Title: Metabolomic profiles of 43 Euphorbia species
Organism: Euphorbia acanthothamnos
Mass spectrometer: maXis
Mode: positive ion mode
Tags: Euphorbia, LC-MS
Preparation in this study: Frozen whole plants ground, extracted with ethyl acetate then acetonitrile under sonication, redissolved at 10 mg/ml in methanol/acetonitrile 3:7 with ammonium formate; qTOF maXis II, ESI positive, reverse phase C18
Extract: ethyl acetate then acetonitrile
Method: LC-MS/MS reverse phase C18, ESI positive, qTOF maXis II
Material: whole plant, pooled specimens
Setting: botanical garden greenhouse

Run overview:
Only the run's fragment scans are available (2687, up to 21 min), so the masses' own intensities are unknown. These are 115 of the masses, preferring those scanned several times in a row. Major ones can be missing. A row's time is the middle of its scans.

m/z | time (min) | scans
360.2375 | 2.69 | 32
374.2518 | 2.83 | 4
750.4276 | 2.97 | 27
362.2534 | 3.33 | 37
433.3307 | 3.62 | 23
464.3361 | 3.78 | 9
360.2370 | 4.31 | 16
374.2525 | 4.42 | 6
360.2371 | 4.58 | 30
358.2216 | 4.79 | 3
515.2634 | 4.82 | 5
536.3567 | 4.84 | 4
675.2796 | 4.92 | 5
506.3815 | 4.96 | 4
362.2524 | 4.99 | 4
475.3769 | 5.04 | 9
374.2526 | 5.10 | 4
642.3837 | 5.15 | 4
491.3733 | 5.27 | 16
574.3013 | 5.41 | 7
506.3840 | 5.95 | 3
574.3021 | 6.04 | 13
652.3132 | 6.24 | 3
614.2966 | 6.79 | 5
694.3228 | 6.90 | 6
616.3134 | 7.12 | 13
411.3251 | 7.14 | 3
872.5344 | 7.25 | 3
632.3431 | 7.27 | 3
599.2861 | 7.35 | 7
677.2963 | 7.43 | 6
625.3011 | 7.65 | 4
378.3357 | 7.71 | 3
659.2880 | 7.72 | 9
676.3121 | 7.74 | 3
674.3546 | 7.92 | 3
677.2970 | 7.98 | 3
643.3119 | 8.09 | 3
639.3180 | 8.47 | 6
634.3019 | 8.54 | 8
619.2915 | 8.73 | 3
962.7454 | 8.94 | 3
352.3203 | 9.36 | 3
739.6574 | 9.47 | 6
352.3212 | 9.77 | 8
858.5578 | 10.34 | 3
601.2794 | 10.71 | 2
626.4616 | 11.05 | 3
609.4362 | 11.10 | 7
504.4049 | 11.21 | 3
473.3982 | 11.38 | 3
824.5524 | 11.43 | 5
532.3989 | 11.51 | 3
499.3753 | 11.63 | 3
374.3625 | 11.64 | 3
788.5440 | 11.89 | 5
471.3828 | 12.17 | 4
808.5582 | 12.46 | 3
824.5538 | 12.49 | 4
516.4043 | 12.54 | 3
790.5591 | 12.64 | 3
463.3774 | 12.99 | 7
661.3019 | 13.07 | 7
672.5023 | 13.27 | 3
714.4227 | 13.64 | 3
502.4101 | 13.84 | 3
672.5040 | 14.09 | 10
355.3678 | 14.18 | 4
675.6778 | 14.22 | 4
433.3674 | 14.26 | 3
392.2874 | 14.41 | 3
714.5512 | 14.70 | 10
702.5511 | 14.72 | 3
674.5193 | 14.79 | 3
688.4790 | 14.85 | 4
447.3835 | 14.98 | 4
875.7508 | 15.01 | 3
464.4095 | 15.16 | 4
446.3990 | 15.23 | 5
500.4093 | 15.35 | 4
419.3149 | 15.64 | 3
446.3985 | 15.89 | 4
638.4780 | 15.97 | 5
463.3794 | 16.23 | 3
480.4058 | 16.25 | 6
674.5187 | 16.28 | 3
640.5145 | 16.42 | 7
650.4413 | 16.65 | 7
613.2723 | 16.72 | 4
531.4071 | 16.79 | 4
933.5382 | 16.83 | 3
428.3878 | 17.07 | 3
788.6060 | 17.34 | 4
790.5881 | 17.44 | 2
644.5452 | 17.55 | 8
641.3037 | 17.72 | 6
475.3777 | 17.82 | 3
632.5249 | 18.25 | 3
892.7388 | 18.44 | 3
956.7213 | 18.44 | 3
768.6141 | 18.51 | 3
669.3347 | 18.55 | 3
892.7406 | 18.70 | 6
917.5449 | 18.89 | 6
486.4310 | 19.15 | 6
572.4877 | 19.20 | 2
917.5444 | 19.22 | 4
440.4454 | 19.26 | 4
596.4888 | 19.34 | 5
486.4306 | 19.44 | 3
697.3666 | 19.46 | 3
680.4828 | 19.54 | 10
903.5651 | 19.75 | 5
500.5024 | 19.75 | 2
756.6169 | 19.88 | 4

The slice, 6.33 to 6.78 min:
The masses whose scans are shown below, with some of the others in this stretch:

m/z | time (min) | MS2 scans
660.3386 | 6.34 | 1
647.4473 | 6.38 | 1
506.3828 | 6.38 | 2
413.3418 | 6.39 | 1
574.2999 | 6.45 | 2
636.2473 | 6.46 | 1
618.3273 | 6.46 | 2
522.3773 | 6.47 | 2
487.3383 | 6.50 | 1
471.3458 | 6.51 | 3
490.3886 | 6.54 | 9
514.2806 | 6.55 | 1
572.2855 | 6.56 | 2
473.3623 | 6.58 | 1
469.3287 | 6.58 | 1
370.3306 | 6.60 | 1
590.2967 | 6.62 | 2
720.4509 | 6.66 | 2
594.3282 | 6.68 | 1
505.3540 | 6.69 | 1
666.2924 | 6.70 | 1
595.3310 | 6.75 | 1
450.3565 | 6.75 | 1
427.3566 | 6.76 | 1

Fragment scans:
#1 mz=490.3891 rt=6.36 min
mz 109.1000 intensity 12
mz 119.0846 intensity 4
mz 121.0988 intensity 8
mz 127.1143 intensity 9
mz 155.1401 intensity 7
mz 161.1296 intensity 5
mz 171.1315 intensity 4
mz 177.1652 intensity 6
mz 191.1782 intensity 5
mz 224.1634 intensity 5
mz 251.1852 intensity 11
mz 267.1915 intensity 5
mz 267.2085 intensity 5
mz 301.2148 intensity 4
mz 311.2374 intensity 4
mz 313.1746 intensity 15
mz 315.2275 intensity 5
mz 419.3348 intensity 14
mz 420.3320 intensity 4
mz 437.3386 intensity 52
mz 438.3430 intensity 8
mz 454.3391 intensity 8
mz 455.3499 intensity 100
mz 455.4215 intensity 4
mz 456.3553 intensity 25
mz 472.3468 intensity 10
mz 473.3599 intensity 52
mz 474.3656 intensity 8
Ion C30H52NO4+, likely [M+NH4]+ of C30H48O4; structure open.
Peak formulas, by exact mass:
109.1000 C8H13+
119.0846 C9H11+
191.1782 C14H23+
224.1634 C13H22NO2+
267.2085 C20H27+
301.2148 C20H29O2+
419.3348 C26H45NO3+•
437.3386 C30H45O2+ (loss of 2 H2O + NH3)
455.3499 C30H47O3+ (loss of H2O + NH3)
473.3599 C30H49O4+ (loss of NH3)

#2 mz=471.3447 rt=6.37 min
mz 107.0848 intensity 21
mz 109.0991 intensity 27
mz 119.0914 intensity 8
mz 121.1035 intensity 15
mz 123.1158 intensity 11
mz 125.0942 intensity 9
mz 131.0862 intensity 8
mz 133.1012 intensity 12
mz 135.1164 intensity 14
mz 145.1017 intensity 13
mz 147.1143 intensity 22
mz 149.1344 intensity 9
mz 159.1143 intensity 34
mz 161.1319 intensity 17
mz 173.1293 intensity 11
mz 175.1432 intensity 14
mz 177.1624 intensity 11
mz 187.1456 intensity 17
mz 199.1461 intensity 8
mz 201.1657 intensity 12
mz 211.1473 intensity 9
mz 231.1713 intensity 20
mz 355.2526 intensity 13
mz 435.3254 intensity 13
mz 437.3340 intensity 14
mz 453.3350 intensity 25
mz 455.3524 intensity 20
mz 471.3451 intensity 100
Tentative composition C30H47O4+.

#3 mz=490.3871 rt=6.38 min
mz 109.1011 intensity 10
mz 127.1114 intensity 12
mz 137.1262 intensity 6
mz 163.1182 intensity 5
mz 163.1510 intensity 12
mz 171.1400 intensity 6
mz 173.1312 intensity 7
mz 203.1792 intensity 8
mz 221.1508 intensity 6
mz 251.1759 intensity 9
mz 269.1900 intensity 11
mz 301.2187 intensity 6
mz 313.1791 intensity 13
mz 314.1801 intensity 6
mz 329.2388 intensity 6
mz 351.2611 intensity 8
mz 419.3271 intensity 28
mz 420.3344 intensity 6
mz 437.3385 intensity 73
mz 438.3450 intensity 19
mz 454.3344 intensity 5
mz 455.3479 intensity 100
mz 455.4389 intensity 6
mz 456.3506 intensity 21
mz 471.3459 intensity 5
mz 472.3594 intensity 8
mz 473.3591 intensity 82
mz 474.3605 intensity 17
Ion C30H52NO4+, likely [M+NH4]+ of C30H48O4; structure open.
Peak formulas, by exact mass:
109.1011 C8H13+
127.1114 C8H15O+
173.1312 C13H17+
419.3271 C30H43O+
437.3385 C30H45O2+ (loss of 2 H2O + NH3)
438.3450 C30H46O2+•
455.3479 C30H47O3+ (loss of H2O + NH3)
473.3591 C30H49O4+ (loss of NH3)

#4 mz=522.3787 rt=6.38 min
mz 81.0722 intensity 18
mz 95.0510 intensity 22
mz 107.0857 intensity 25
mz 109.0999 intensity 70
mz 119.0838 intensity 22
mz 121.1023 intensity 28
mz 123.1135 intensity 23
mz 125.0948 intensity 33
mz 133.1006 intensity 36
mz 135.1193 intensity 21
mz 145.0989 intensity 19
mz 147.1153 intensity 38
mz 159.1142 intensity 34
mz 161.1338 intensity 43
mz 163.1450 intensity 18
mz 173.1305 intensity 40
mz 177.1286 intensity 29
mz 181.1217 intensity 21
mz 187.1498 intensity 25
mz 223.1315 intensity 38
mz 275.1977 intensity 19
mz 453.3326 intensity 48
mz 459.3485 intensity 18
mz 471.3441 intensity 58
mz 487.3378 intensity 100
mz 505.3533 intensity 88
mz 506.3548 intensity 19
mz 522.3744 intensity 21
Tentative composition C30H52NO6+.

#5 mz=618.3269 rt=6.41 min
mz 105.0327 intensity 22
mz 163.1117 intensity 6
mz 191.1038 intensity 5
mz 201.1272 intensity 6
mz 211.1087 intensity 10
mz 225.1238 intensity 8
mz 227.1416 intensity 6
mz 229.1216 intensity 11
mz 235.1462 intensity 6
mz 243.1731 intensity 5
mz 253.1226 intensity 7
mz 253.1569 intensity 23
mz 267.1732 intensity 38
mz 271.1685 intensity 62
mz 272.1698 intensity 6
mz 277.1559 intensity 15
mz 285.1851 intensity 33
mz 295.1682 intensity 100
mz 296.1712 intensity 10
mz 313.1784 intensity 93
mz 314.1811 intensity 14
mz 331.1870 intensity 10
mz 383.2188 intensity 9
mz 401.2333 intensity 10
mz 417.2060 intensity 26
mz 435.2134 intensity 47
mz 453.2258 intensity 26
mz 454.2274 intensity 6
Ion C33H48NO10+, likely [M+NH4]+ of C33H44O10; structure open.
Peak formulas, by exact mass:
105.0327 C7H5O+
163.1117 C11H15O+
227.1416 C16H19O+
229.1216 C15H17O2+
235.1462 C18H19+
243.1731 C17H23O+
253.1569 C18H21O+
267.1732 C19H23O+
271.1685 C18H23O2+
277.1559 C20H21O+
295.1682 C20H23O2+
313.1784 C20H25O3+
331.1870 C20H27O4+
383.2188 C24H31O4+
453.2258 C27H33O6+

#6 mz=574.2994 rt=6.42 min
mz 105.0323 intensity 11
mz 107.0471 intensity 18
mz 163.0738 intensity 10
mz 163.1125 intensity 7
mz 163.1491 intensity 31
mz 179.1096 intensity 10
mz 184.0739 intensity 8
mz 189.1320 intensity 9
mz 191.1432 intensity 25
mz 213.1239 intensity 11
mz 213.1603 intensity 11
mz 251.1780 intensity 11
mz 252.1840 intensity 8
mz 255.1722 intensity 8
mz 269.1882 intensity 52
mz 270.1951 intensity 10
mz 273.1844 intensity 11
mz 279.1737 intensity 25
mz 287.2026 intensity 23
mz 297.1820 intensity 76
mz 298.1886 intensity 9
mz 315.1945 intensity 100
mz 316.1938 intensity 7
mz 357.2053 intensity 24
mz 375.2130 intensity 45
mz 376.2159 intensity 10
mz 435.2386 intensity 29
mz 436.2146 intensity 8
Composition C31H44NO9+; not identified further.
Peak formulas, by exact mass:
105.0323 C7H5O+
163.0738 C10H11O2+
251.1780 C19H23+
255.1722 C18H23O+
269.1882 C19H25O+
270.1951 C19H26O+•
273.1844 C18H25O2+
279.1737 C20H23O+
297.1820 C20H25O2+
315.1945 C20H27O3+
357.2053 C22H29O4+
375.2130 C22H31O5+
435.2386 C27H33NO4+•

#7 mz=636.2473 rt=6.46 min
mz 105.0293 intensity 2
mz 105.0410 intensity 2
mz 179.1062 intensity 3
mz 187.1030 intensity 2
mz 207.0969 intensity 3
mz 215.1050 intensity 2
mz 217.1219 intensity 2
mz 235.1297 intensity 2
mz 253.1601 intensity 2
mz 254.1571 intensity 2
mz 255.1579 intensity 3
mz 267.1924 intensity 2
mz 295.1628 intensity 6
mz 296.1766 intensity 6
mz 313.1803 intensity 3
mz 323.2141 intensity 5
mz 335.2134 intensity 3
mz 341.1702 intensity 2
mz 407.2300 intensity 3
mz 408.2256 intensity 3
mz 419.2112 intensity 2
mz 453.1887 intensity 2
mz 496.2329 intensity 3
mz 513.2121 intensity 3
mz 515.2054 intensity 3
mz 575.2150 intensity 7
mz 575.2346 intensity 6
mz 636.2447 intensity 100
No confident match or formula.

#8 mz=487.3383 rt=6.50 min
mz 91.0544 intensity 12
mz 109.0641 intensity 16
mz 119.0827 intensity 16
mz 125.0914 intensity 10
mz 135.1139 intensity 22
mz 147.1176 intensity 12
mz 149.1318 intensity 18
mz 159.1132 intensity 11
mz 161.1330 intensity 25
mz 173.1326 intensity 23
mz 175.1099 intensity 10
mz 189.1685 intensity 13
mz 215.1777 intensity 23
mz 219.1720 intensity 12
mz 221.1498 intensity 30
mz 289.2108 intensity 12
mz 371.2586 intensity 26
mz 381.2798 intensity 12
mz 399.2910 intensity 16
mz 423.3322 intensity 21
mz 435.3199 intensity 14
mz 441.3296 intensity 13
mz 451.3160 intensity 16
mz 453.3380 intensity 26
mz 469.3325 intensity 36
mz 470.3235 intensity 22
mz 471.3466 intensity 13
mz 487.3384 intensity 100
Tentative composition C30H47O5+. This scan alone may not settle the call.

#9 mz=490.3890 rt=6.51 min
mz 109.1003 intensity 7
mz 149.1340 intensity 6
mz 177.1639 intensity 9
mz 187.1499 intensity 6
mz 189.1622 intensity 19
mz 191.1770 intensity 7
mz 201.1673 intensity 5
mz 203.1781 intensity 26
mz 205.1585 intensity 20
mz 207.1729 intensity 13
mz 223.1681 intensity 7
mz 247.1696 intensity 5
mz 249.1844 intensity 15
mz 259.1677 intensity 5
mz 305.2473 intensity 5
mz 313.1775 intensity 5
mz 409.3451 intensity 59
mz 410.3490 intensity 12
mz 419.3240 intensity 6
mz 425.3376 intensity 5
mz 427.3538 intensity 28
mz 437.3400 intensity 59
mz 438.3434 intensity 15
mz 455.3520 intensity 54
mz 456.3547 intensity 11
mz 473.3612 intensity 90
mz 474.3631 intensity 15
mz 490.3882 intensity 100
Ion C30H52NO4+, likely [M+NH4]+ of C30H48O4; structure open.
Peak formulas, by exact mass:
109.1003 C8H13+
189.1622 C14H21+
203.1781 C15H23+
207.1729 C14H23O+
223.1681 C14H23O2+
249.1844 C16H25O2+
259.1677 C17H23O2+
409.3451 C29H45O+
425.3376 C29H45O2+
427.3538 C29H47O2+ (loss of CH5NO2)
437.3400 C30H45O2+ (loss of 2 H2O + NH3)
473.3612 C30H49O4+ (loss of NH3)
490.3882 precursor
Structure candidates for C30H48O4 [M+NH4]+, most likely first:
0.08 Maslinic acid, CC1(C)CCC2(C(=O)O)CCC3(C)C(=CCC4C5(C)CC(O)C(O)C(C)(C)C5CCC43C)C2C1
0.03 Corosolic acid, CC1CCC2(C(=O)O)CCC3(C)C(=CCC4C5(C)CC(O)C(O)C(C)(C)C5CCC43C)C2C1C
0.89 something else

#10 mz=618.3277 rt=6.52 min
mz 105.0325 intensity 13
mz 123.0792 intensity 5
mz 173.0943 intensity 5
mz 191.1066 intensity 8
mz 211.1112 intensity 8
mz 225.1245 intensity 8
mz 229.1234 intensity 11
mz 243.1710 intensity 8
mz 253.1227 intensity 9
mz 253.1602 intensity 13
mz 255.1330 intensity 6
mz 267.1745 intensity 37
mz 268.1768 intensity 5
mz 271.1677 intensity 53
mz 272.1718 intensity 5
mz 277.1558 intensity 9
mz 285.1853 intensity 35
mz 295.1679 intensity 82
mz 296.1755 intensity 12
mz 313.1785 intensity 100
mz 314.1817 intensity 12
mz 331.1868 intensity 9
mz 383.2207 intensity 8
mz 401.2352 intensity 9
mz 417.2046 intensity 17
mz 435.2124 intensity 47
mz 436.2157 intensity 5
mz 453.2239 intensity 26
Ion C33H48NO10+, likely [M+NH4]+ of C33H44O10; structure open.
Peak formulas, by exact mass:
105.0325 C7H5O+
123.0792 C8H11O+
173.0943 C12H13O+
211.1112 C15H15O+
271.1677 C18H23O2+
277.1558 C20H21O+
295.1679 C20H23O2+
296.1755 C20H24O2+•
313.1785 C20H25O3+
331.1868 C20H27O4+
383.2207 C24H31O4+
401.2352 C17H37O10+
453.2239 C27H33O6+

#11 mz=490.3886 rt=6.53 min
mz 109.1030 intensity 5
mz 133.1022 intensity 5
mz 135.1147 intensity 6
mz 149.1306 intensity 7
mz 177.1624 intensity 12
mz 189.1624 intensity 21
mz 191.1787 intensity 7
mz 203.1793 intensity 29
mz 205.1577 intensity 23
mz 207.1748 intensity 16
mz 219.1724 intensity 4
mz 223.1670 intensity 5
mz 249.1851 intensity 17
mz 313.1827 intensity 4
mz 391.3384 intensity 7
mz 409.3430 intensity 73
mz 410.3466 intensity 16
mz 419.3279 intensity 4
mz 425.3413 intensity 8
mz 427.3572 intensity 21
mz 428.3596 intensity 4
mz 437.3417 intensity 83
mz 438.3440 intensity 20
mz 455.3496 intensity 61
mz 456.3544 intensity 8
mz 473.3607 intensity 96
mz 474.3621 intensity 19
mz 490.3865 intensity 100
Ion C30H52NO4+, likely [M+NH4]+ of C30H48O4; structure open. This scan alone may not settle the call.
Peak formulas, by exact mass:
149.1306 C11H17+
177.1624 C13H21+
189.1624 C14H21+
191.1787 C14H23+
205.1577 C14H21O+
219.1724 C15H23O+
223.1670 C14H23O2+
409.3430 C29H45O+
419.3279 C30H43O+
455.3496 C30H47O3+ (loss of H2O + NH3)
473.3607 C30H49O4+ (loss of NH3)
490.3865 precursor

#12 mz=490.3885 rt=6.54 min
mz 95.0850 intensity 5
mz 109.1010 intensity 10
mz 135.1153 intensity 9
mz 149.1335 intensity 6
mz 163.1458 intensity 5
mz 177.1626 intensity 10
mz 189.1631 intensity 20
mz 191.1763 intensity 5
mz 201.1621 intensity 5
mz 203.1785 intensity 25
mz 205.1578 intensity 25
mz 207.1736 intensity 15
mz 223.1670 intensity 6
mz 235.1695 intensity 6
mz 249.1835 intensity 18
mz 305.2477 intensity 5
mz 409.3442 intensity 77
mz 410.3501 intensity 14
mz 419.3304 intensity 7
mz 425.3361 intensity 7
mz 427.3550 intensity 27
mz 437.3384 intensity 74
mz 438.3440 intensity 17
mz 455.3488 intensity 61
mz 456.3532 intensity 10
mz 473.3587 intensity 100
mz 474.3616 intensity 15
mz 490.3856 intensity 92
Composition C30H52NO4+; not identified further.
Peak formulas, by exact mass:
95.0850 C7H11+
109.1010 C8H13+
135.1153 C10H15+
177.1626 C13H21+
189.1631 C14H21+
201.1621 C15H21+
203.1785 C15H23+
205.1578 C14H21O+
207.1736 C14H23O+
223.1670 C14H23O2+
249.1835 C16H25O2+
409.3442 C29H45O+
427.3550 C29H47O2+ (loss of CH5NO2)
437.3384 C30H45O2+ (loss of 2 H2O + NH3)
455.3488 C30H47O3+ (loss of H2O + NH3)
473.3587 C30H49O4+ (loss of NH3)
490.3856 precursor

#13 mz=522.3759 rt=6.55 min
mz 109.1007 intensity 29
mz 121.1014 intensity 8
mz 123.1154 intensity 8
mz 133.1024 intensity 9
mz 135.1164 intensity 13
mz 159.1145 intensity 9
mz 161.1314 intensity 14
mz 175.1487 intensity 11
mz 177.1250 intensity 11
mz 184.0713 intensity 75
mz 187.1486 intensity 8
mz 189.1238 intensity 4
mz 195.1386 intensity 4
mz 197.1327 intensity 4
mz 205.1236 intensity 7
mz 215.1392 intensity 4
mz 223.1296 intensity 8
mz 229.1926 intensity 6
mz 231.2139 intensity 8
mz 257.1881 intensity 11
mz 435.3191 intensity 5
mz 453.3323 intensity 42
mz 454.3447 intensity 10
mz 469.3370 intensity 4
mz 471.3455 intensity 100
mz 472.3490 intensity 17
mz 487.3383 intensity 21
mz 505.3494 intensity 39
Small ions: 135.1164 C10H15+, 123.1154 C9H15+, 109.1007 C8H13+.

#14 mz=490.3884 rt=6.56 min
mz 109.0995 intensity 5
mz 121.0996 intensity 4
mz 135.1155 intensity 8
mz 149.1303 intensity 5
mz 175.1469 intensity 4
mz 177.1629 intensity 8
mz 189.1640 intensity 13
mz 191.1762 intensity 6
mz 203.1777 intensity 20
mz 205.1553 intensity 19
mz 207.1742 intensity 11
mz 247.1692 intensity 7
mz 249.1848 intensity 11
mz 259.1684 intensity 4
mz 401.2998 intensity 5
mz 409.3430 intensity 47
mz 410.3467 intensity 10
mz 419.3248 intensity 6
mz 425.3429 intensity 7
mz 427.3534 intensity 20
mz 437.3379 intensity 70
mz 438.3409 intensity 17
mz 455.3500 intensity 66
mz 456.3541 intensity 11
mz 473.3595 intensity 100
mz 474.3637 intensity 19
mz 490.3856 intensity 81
Ion C30H52NO4+, likely [M+NH4]+ of C30H48O4; structure open.
Peak formulas, by exact mass:
109.0995 C8H13+
135.1155 C10H15+
175.1469 C13H19+
177.1629 C13H21+
203.1777 C15H23+
259.1684 C17H23O2+
409.3430 C29H45O+
427.3534 C29H47O2+ (loss of CH5NO2)
437.3379 C30H45O2+ (loss of 2 H2O + NH3)
455.3500 C30H47O3+ (loss of H2O + NH3)
473.3595 C30H49O4+ (loss of NH3)
490.3856 precursor
Structure candidates for C30H48O4 [M+NH4]+, most likely first:
0.08 Maslinic acid, CC1(C)CCC2(C(=O)O)CCC3(C)C(=CCC4C5(C)CC(O)C(O)C(C)(C)C5CCC43C)C2C1
0.03 Corosolic acid, CC1CCC2(C(=O)O)CCC3(C)C(=CCC4C5(C)CC(O)C(O)C(C)(C)C5CCC43C)C2C1C
0.89 something else

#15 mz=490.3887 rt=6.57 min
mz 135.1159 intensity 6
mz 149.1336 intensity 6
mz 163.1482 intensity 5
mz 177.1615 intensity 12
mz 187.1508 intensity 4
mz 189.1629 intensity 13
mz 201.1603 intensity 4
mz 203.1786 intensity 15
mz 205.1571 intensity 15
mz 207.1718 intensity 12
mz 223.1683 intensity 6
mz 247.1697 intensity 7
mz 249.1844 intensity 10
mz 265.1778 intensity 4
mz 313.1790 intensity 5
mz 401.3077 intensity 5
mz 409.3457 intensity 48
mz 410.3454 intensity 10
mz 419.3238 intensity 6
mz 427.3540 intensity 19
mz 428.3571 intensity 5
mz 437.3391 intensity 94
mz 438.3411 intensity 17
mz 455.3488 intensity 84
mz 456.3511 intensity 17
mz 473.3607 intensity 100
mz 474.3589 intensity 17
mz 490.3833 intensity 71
Composition C30H52NO4+; not identified further.
Peak formulas, by exact mass:
135.1159 C10H15+
189.1629 C14H21+
203.1786 C15H23+
205.1571 C14H21O+
223.1683 C14H23O2+
249.1844 C16H25O2+
265.1778 C16H25O3+
409.3457 C29H45O+
427.3540 C29H47O2+ (loss of CH5NO2)
437.3391 C30H45O2+ (loss of 2 H2O + NH3)
455.3488 C30H47O3+ (loss of H2O + NH3)
473.3607 C30H49O4+ (loss of NH3)
490.3833 precursor

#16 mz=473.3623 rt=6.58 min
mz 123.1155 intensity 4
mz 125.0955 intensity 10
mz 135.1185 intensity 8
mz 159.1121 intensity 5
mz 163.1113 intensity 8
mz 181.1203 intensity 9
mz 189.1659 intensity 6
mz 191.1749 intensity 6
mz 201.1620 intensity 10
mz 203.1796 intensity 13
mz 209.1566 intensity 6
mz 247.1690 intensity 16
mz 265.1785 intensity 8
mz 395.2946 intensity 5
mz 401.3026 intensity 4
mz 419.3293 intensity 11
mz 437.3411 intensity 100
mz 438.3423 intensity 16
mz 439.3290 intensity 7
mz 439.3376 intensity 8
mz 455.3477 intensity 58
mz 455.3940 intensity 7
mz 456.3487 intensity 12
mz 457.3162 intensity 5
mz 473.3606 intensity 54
Composition C30H49O4+; not identified further. This scan alone may not settle the call.

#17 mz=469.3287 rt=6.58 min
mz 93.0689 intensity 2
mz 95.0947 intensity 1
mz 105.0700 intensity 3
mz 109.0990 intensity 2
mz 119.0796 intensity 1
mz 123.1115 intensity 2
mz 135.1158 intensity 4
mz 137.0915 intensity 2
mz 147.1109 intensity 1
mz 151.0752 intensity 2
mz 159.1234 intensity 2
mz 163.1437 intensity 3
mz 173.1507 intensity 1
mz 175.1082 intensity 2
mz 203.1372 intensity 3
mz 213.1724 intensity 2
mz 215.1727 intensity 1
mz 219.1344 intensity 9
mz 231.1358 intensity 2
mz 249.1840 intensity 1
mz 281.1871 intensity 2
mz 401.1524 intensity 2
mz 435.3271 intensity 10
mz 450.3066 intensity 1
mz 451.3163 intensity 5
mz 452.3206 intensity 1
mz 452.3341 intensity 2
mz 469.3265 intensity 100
Tentative composition C30H45O4+. May be an in-source fragment.

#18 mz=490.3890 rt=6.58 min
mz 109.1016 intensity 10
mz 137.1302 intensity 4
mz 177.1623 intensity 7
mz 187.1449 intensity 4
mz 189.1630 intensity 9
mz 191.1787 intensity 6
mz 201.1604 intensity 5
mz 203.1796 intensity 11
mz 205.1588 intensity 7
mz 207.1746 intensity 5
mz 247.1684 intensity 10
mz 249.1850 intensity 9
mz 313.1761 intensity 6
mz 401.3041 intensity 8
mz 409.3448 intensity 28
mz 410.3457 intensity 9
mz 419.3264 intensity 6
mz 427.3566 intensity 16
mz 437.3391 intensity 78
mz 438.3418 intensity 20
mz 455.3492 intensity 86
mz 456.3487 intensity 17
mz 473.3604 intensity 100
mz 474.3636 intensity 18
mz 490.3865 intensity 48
Ion C30H52NO4+, likely [M+NH4]+ of C30H48O4; structure open.
Peak formulas, by exact mass:
177.1623 C13H21+
189.1630 C14H21+
191.1787 C14H23+
247.1684 C16H23O2+
401.3041 C26H41O3+ (loss of C4H11NO)
409.3448 C29H45O+
419.3264 C30H43O+
437.3391 C30H45O2+ (loss of 2 H2O + NH3)
455.3492 C30H47O3+ (loss of H2O + NH3)
473.3604 C30H49O4+ (loss of NH3)
490.3865 precursor
Structure candidates for C30H48O4 [M+NH4]+, most likely first:
0.08 Maslinic acid, CC1(C)CCC2(C(=O)O)CCC3(C)C(=CCC4C5(C)CC(O)C(O)C(C)(C)C5CCC43C)C2C1
0.03 Corosolic acid, CC1CCC2(C(=O)O)CCC3(C)C(=CCC4C5(C)CC(O)C(O)C(C)(C)C5CCC43C)C2C1C
0.89 something else

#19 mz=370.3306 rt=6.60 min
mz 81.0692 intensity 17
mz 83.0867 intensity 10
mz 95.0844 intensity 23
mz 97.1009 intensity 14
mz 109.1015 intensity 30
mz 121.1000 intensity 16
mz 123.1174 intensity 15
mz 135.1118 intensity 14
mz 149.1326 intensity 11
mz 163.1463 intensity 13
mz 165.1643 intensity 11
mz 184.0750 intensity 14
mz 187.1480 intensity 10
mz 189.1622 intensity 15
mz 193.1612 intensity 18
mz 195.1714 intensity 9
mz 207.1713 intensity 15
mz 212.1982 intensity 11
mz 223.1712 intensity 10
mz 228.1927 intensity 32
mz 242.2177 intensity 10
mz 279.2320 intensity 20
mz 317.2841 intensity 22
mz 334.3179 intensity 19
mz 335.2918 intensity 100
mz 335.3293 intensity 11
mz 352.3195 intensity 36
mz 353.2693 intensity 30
Tentative composition C22H44NO3+. This spectrum alone may not be enough to confirm it.

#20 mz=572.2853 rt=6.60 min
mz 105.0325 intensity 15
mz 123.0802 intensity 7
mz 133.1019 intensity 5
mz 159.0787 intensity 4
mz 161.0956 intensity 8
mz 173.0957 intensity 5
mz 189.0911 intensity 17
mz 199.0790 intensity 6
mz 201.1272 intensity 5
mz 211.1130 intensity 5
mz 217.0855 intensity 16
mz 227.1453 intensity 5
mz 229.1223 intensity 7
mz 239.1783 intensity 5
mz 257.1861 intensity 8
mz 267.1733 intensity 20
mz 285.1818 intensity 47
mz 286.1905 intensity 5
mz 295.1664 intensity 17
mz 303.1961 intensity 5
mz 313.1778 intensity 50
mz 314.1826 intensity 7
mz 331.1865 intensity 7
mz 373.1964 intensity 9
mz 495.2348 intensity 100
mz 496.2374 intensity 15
Tentative composition C31H42NO9+. This spectrum alone may not be enough to confirm it.
Peak formulas, by exact mass:
105.0325 C7H5O+
123.0802 C8H11O+
159.0787 C11H11O+
161.0956 C11H13O+
173.0957 C12H13O+
199.0790 C6H15O7+
239.1783 C18H23+
267.1733 C19H23O+
285.1818 C19H25O2+
295.1664 C20H23O2+
313.1778 C20H25O3+
495.2348 C29H35O7+ (loss of C2H7NO2)

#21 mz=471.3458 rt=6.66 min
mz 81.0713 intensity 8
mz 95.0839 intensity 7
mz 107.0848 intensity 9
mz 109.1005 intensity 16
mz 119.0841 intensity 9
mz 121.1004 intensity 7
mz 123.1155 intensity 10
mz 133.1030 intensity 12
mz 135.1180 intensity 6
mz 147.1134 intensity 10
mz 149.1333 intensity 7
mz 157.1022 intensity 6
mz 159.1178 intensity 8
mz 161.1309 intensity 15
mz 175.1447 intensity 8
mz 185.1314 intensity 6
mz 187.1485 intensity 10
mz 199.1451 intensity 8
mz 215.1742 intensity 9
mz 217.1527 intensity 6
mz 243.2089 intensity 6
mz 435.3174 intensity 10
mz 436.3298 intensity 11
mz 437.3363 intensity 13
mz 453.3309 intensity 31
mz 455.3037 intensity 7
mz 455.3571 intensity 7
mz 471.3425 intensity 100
Composition C30H47O4+; not identified further.

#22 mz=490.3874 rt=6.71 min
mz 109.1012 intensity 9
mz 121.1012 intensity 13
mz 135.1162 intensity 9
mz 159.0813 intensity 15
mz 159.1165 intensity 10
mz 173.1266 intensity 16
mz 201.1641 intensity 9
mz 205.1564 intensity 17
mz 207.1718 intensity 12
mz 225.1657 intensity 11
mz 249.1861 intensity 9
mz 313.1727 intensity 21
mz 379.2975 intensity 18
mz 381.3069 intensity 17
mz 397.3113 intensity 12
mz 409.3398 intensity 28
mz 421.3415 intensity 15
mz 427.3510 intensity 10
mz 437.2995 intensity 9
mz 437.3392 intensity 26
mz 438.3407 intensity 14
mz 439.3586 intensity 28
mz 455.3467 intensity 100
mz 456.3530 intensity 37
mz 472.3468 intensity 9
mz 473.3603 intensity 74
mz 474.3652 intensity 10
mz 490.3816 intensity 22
Composition C30H52NO4+; not identified further. This scan alone may not settle the call.

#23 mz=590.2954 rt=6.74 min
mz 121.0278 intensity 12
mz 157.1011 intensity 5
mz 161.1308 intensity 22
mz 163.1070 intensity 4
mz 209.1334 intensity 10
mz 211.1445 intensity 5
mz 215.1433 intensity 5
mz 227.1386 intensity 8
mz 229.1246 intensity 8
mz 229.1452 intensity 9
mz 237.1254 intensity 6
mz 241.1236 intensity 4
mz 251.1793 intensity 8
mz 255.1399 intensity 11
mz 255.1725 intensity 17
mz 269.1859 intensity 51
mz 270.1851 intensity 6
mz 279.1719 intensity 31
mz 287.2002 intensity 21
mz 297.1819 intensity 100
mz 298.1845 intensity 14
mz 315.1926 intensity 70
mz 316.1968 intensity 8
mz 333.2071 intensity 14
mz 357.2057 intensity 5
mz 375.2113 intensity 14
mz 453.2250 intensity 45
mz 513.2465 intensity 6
Ion C31H44NO10+, likely [M+NH4]+ of C31H40O10; structure open.
Peak formulas, by exact mass:
121.0278 C7H5O2+
157.1011 C12H13+
237.1254 C17H17O+
255.1725 C18H23O+
279.1719 C20H23O+
297.1819 C20H25O2+
315.1926 C20H27O3+
333.2071 C23H27NO+•
453.2250 C27H33O6+
513.2465 C29H37O8+ (loss of C2H7NO2)

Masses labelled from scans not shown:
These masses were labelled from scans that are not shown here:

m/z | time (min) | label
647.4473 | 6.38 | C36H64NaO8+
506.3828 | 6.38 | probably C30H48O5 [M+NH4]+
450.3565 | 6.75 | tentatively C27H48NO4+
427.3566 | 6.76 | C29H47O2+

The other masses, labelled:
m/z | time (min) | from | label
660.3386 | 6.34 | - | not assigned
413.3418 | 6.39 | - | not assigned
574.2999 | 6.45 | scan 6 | C31H44NO9+
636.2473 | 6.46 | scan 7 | not assigned
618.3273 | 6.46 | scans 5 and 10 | probably C33H44O10 [M+NH4]+
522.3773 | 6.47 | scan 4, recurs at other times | tentatively C30H52NO6+ (perhaps background, or a peak's tail)
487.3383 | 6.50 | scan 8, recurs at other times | tentatively C30H47O5+ (perhaps background, or a peak's tail)
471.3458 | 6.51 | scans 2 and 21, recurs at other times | tentatively C30H47O4+ (perhaps background, or a peak's tail)
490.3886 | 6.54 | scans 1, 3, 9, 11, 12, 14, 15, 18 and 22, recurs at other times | probably C30H48O4 [M+NH4]+ (perhaps background, or a peak's tail)
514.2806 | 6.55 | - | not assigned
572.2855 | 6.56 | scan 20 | tentatively C31H42NO9+
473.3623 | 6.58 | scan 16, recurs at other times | probably C30H49O4+ (perhaps background, or a peak's tail)
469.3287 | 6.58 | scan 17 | tentatively C30H45O4+
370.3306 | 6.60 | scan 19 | tentatively C22H44NO3+
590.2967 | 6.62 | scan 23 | probably C31H40O10 [M+NH4]+
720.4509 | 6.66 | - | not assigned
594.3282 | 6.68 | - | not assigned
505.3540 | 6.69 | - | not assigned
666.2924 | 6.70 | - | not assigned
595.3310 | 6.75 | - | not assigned